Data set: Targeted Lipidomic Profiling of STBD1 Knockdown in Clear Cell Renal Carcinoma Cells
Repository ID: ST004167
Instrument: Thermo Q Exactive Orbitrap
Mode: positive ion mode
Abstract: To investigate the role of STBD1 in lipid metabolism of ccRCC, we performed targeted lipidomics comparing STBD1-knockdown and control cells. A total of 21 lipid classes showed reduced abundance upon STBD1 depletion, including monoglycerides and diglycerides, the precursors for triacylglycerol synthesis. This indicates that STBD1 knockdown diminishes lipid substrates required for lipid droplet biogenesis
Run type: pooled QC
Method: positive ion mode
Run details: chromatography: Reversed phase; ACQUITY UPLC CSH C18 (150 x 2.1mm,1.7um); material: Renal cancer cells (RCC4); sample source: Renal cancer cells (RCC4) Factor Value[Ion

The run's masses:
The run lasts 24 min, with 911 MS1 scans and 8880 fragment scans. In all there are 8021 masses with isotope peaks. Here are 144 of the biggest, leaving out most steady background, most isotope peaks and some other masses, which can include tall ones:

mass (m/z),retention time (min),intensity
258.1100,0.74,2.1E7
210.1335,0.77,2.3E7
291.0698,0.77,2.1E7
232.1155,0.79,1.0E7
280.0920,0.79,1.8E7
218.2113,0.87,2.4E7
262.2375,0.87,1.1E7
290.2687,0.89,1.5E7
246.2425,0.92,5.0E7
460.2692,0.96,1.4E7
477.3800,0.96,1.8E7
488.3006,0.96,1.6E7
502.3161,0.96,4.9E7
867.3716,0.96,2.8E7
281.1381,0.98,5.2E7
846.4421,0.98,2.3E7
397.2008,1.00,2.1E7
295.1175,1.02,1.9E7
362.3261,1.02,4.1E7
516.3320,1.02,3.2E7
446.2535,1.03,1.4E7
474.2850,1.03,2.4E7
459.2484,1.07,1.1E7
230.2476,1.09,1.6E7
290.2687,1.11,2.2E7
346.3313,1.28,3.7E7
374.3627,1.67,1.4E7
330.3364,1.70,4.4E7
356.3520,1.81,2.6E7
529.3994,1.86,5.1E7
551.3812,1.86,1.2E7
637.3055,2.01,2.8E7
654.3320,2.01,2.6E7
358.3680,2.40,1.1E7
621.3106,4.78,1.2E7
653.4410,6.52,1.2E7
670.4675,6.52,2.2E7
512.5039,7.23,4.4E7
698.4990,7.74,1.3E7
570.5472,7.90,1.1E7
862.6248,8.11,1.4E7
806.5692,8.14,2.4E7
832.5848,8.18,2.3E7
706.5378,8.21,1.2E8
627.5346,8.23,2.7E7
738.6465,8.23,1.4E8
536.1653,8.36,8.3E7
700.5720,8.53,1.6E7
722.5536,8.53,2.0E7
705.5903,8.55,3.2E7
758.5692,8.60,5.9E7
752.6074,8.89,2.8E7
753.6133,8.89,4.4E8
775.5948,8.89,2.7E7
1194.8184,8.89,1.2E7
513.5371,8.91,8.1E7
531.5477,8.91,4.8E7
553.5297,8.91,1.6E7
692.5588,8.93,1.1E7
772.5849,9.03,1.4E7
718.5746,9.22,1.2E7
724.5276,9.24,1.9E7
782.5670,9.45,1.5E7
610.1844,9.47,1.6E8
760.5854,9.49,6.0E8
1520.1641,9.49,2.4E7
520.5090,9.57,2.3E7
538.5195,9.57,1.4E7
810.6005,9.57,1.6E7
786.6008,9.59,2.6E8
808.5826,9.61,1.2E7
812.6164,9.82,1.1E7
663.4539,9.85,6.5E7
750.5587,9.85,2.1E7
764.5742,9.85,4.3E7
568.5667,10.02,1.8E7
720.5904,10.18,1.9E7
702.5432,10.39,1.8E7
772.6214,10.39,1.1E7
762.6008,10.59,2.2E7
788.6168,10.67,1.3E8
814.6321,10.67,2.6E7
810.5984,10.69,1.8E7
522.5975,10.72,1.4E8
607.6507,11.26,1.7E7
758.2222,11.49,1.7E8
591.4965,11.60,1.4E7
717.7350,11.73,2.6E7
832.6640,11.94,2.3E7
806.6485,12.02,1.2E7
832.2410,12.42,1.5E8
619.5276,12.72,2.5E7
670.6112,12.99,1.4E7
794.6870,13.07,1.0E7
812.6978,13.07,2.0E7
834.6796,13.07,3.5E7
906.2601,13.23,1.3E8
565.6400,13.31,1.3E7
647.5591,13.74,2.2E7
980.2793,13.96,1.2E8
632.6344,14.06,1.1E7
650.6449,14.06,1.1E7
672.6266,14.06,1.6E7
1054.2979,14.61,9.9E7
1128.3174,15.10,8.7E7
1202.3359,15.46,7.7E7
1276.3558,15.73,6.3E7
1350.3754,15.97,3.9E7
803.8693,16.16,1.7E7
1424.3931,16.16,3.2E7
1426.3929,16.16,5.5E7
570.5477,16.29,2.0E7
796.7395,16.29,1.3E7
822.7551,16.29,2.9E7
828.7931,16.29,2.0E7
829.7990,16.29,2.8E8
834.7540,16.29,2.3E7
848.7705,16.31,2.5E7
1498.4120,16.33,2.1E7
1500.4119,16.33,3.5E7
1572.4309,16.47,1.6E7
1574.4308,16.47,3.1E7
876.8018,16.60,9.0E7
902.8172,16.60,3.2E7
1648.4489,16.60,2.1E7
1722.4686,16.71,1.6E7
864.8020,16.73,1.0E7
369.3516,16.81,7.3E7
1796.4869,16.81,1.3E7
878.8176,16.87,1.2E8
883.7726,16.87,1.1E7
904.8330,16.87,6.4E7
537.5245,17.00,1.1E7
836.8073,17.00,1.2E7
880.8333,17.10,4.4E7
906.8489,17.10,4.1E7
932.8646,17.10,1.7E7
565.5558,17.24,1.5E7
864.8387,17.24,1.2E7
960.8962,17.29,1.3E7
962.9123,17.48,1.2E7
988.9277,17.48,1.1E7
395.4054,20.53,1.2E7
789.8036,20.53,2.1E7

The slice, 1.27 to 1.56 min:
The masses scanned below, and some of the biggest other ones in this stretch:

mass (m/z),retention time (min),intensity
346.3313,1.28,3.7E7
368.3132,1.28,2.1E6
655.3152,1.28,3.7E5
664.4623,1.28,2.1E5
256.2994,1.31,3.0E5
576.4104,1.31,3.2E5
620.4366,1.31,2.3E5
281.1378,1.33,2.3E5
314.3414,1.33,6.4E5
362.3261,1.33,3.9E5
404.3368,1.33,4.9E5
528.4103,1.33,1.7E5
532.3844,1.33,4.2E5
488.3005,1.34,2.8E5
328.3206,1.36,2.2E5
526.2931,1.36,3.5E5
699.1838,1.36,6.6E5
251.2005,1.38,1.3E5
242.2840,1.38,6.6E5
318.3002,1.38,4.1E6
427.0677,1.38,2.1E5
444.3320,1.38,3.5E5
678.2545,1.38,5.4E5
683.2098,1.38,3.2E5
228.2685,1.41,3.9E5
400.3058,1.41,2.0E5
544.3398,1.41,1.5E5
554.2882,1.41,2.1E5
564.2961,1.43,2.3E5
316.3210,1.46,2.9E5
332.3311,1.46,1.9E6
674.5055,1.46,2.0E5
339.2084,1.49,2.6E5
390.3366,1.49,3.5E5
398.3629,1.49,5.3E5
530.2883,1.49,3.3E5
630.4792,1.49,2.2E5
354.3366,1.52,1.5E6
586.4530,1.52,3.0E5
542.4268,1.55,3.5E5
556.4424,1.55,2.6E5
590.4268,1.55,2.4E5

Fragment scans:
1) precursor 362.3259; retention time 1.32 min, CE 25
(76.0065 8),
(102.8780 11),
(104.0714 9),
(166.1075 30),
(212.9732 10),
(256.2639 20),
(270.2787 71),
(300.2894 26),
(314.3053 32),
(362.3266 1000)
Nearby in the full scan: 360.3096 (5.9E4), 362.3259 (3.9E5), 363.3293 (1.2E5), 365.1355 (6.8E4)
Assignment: Ion formula probably C20H44NO4+.

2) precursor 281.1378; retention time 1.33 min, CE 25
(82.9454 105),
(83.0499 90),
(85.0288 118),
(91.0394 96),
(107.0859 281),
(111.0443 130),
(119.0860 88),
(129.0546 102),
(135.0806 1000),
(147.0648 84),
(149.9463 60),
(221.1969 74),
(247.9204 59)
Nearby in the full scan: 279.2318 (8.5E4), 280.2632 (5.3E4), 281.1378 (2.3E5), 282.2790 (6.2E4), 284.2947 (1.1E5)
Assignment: Ion formula C15H21O5+; adduct and structure open.
Peak assignments: 135.0806: C9H11O+ | 129.0546: C6H9O3+ | 119.0860: C9H11+ | 111.0443: C6H7O2+ | 107.0859: C8H11+ | 91.0394: C3H7O3+ | 85.0288: C4H5O2+ | 83.0499: C5H7O+
Possible structures for C15H22O6 [M+H-H2O]+ (probability): Cc1ccc(C2OC(CO)C(O)C(C(O)CO)O2)cc1C, p=9% | Cc1ccc(C2OCC(O)C(C(O)C(O)CO)O2)c(C)c1, p=5% | other, p=86%

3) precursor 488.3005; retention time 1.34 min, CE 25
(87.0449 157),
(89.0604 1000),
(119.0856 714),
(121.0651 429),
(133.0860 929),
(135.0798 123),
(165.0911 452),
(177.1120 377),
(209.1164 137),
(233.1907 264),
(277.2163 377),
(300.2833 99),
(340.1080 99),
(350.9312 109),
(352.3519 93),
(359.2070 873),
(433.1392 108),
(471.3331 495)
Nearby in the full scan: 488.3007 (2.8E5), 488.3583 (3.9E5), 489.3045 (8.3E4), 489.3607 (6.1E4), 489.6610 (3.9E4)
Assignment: Ion formula probably C28H42NO6+. The spectrum may be mixed.
Peak assignments: 233.1907: C16H25O+ | 165.0911: C10H13O2+ | 121.0651: C8H9O+ | 119.0856: C9H11+ | 87.0449: C4H7O2+

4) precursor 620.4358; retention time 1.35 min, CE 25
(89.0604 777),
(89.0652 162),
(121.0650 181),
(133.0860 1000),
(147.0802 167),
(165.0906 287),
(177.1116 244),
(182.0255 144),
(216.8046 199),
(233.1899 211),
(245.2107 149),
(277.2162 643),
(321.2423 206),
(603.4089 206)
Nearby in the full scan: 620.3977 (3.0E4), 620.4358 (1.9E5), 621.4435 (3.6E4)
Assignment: Small ions: 121.0650 C8H9O+, 89.0604 C4H9O2+. Commonly read as 89.0604 (polyethylene glycol unit), though other structures fit.

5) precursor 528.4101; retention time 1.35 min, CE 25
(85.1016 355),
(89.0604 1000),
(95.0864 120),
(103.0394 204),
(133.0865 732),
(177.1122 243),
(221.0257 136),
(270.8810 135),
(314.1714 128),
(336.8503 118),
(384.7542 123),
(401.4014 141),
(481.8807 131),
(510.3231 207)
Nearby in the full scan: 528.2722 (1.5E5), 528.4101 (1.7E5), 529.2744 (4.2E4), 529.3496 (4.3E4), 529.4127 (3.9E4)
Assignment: Ion C26H58NO9+, likely [M+NH4]+ of C26H54O9; structure open.
Peak assignments: 401.4014: C25H53O3+ | 177.1122: C8H17O4+ | 133.0865: C6H13O3+ | 103.0394: C4H7O3+ | 95.0864: C7H11+ | 89.0604: C4H9O2+ | 85.1016: C6H13+
Possible structures for C26H54O9 [M+NH4]+ (probability): CCCCCCCCCCOCCOCCOCCOCCOCCOCCOCCOCCO, p=47% | CC(C)CCCCCCCOCCOCCOCCOCCOCCOCCOCCOCCO, p=8% | CCCCCC(CCC)COCCOCCOCCOCCOCCOCCOCCOCCO, p=4% | other, p=41%

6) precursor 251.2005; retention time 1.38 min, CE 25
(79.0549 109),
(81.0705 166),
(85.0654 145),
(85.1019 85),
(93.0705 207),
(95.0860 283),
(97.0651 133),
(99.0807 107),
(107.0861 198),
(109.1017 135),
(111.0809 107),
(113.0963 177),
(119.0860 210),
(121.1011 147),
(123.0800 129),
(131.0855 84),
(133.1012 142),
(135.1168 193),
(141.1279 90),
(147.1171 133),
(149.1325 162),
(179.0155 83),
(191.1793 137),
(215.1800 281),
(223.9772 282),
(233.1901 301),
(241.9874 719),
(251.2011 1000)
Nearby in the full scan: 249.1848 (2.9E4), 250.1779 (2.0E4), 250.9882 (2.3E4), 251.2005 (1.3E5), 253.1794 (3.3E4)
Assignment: Ion formula C16H27O2+; adduct and structure open.
Peak assignments: 251.2011: precursor | 215.1800: C16H23+ (2 H2O lost) | 149.1325: C11H17+ | 147.1171: C11H15+ | 141.1279: C9H17O+ | 135.1168: C10H15+ | 133.1012: C10H13+ | 131.0855: C10H11+ | 121.1011: C9H13+ | 119.0860: C9H11+ | 113.0963: C7H13O+ | 111.0809: C7H11O+ | 109.1017: C8H13+ | 107.0861: C8H11+ | 99.0807: C6H11O+ | 97.0651: C6H9O+ | 95.0860: C7H11+ | 93.0705: C7H9+ | 85.1019: C6H13+ | 85.0654: C5H9O+ | 81.0705: C6H9+ | 79.0549: C6H7+

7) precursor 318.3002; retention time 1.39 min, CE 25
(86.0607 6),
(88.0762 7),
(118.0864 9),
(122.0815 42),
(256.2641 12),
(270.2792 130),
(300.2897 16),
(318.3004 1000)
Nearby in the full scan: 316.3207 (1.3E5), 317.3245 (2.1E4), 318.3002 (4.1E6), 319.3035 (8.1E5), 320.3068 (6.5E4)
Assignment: Ion formula C18H40NO3+; adduct and structure open.

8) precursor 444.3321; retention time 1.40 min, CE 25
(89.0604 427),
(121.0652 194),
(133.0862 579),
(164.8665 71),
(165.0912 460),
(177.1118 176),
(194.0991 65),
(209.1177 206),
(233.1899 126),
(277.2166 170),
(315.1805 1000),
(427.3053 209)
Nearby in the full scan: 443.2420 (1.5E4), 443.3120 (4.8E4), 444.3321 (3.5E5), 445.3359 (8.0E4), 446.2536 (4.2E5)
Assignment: Ion formula C24H46NO6+; adduct and structure open.
Peak assignments: 209.1177: C12H17O3+ | 165.0912: C10H13O2+ | 121.0652: C8H9O+

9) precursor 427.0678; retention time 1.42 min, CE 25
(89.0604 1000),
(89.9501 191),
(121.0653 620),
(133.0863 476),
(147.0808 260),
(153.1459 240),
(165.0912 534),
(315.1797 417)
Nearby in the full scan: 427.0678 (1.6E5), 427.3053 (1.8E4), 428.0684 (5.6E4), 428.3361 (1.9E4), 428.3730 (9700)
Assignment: Small ions: 133.0863 C6H13O3+, 121.0653 C8H9O+, 89.0604 C4H9O2+. Commonly read as 133.0863 (polyethylene glycol unit), 89.0604 (polyethylene glycol unit), though other structures fit.

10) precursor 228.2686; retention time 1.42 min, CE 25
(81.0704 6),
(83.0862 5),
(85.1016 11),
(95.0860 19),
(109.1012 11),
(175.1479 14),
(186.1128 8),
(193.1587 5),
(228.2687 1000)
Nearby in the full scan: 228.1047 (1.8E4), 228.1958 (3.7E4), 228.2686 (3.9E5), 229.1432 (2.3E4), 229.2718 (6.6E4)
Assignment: Ion formula probably C15H34N+.

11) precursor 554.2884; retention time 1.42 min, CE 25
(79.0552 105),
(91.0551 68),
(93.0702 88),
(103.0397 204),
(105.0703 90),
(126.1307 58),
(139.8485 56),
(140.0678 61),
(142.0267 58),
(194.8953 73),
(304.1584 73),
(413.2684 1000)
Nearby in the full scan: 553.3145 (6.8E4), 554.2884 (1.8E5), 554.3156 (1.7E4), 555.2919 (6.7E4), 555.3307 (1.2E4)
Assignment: Small ions: 105.0703 C8H9+, 103.0397 C4H7O3+, 93.0702 C7H9+, 91.0551 C7H7+.

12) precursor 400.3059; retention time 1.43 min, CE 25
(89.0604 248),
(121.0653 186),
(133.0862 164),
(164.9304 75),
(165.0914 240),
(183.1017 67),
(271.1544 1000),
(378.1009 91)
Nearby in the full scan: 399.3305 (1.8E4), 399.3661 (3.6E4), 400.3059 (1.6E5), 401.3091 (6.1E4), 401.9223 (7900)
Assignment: [M+NH4]+ of C22H38O5, probably Triton X-45(n=4), CC(C)(C)CC(C)(C)c1ccc(OCCOCCOCCOCCO)cc1.
Peak assignments: 271.1544: C14H23O5+ from *c1ccc(OCCOCCOCCOCCO)cc1 | 183.1017: C10H15O3+ | 165.0914: C10H13O2+ | 121.0653: C8H9O+
Possible structures for C22H38O5 [M+NH4]+ (probability): Triton X-45(n=4), CC(C)(C)CC(C)(C)c1ccc(OCCOCCOCCOCCO)cc1, p=77% | other, p=23%

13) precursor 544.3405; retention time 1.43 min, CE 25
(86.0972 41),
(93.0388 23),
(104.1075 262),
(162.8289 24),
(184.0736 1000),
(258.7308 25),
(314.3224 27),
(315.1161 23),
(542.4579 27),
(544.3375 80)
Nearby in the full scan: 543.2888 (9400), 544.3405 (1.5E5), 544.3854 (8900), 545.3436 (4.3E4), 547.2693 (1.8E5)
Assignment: Fragments are those of a lysophosphatidylcholine. Mass fits LPC 20:4, C28H50NO7P, as [M+H]+.
Peak assignments: 544.3375: precursor | 184.0736: C5H15NO4P+ | 104.1075: C5H14NO+ | 86.0972: C5H12N+

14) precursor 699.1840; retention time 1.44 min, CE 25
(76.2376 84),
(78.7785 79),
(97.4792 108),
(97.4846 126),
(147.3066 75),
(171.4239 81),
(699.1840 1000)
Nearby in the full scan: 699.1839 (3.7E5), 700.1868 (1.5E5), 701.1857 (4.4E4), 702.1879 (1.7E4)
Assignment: Ion formula probably C36H36KO12+. Another ion of the same compound would help confirm this.

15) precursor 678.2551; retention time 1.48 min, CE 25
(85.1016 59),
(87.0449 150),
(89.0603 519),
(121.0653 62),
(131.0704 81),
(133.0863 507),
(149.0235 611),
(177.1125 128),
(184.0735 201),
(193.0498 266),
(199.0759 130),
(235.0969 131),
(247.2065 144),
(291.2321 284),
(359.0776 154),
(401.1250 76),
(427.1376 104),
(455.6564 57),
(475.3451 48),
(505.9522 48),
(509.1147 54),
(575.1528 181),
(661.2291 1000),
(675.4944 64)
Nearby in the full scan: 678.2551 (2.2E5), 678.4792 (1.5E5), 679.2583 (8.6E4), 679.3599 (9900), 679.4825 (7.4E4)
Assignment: Appears at about the same time as scan 14, and together they fit one molecule, C36H36O12, as [M+K]+ there and [M+NH4]+ here. That would make the ion C36H40NO12+.
Peak assignments: 661.2291: C36H37O12+ (NH3 lost) | 401.1250: C21H21O8+ | 359.0776: C18H15O8+ | 247.2065: C17H27O+ | 235.0969: C13H15O4+ | 199.0759: C13H11O2+ | 193.0498: C10H9O4+ | 177.1125: C8H17O4+ | 149.0235: C8H5O3+ | 133.0863: C6H13O3+ | 131.0704: C6H11O3+ | 121.0653: C8H9O+ | 89.0603: C4H9O2+ | 87.0449: C4H7O2+ | 85.1016: C6H13+
Possible structures for C36H36O12 [M+NH4]+ (probability): CC1(C)COC(=O)c2ccc(cc2)C(=O)OCCOC(=O)c2ccc(cc2)C(=O)OCC(C)(C)COC(=O)c2ccc(cc2)C(=O)OC1 (in silico), p=6% | CC1(C)COC(=O)c2cccc(c2)C(=O)OCCOC(=O)c2cccc(c2)C(=O)OCC(C)(C)COC(=O)c2cccc(c2)C(=O)OC1 (in silico), p=5% | other, p=89%

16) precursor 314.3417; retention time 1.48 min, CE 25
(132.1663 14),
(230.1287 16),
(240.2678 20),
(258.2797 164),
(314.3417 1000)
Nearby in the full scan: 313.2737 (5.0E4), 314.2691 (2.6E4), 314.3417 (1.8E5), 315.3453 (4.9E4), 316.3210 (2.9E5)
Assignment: Ion formula C20H44NO+; adduct and structure open.
Peak assignments: 314.3417: precursor | 258.2797: C16H36NO+ (C4H8 lost)
Possible structures for C20H44NO [M]+ (probability): tert-butyl-hydroxy-dioctylazanium, CCCCCCCC[N+](O)(CCCCCCCC)C(C)(C)C, p=23% | other, p=77%

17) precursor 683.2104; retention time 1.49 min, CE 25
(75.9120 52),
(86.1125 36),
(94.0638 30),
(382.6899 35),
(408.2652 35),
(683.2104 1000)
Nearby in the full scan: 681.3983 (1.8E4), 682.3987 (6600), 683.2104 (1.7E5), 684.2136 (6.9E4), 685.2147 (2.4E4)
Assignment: Elutes with scan 14, and together they fit one molecule, C36H36O12, as [M+K]+ there and [M+Na]+ here. The ion is then C36H36NaO12+.

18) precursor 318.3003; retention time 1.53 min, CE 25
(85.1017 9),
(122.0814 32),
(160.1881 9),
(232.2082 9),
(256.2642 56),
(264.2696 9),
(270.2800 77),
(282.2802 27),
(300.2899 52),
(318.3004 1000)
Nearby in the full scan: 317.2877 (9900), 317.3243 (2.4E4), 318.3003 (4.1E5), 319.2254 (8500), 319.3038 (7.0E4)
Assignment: Ion formula C18H40NO3+; adduct and structure open.
Peak assignments: 318.3004: precursor | 282.2802: C18H36NO+ (2 H2O lost) | 270.2800: C17H36NO+ (CH4O2 lost) | 264.2696: C18H34N+ (3 H2O lost) | 256.2642: C16H34NO+ (C2H6O2 lost) | 122.0814: C4H12NO3+ | 85.1017: C6H13+

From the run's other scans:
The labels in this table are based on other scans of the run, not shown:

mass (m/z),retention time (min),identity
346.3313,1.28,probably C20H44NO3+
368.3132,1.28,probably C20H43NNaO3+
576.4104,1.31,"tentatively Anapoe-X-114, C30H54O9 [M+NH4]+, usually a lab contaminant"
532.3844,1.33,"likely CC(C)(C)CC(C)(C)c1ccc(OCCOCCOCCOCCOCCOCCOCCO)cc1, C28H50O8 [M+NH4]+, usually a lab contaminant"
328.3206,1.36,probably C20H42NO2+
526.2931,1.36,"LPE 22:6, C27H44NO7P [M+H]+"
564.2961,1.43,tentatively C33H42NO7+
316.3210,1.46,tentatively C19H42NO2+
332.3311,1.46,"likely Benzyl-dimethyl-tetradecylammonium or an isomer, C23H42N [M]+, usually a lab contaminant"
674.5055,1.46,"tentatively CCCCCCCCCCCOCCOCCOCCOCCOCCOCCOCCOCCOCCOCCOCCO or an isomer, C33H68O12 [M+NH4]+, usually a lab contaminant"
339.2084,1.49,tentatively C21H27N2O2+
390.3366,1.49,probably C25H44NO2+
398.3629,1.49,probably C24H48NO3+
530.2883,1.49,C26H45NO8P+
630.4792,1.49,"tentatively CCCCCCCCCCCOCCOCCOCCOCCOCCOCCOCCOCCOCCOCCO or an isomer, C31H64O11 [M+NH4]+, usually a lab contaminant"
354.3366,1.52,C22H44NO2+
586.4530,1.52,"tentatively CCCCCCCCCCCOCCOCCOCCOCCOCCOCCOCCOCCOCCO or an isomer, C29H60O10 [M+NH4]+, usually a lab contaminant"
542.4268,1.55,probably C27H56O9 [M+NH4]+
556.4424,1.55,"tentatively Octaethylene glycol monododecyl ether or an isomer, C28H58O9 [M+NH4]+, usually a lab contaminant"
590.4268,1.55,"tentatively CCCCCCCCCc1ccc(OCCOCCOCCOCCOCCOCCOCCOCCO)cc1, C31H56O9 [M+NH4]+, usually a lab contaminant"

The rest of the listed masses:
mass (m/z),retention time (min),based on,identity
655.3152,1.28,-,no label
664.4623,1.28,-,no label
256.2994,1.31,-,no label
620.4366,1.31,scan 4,no label
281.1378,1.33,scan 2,C15H21O5+
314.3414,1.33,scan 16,C20H44NO+
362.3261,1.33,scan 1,tentatively C20H44NO4+
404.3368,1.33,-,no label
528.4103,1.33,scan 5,probably C26H54O9 [M+NH4]+
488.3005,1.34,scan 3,tentatively C28H42NO6+ (the spectrum may be mixed)
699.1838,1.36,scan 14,"tentatively C36H36KO12+, which with 683.2098 and 678.2545 fits [M+K]+ of C36H36O12"
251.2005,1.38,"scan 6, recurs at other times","C16H27O2+ (perhaps background, or a peak's tail)"
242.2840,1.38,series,"probably a PEG-type polymer or detergent, one of a series with steps of C2H4O"
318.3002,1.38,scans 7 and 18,probably C18H40NO3+
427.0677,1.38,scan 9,no label
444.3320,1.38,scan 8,C24H46NO6+
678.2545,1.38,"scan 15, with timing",probably [M+NH4]+ of the molecule that gives 699.1838 (tentatively C36H36O12)
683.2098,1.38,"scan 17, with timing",probably [M+Na]+ of the molecule that gives 699.1838 (tentatively C36H36O12)
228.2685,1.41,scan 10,tentatively C15H34N+
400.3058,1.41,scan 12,"likely Triton X-45(n=4), C22H38O5 [M+NH4]+, usually a lab contaminant"
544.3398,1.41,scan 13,"LPC 20:4, C28H50NO7P [M+H]+"
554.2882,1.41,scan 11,no label

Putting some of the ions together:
- At 1.36 min, 3 masses probably come from one molecule, C36H36O12: 699.1838 [M+K]+, 683.2098 [M+Na]+ and 678.2545 [M+NH4]+.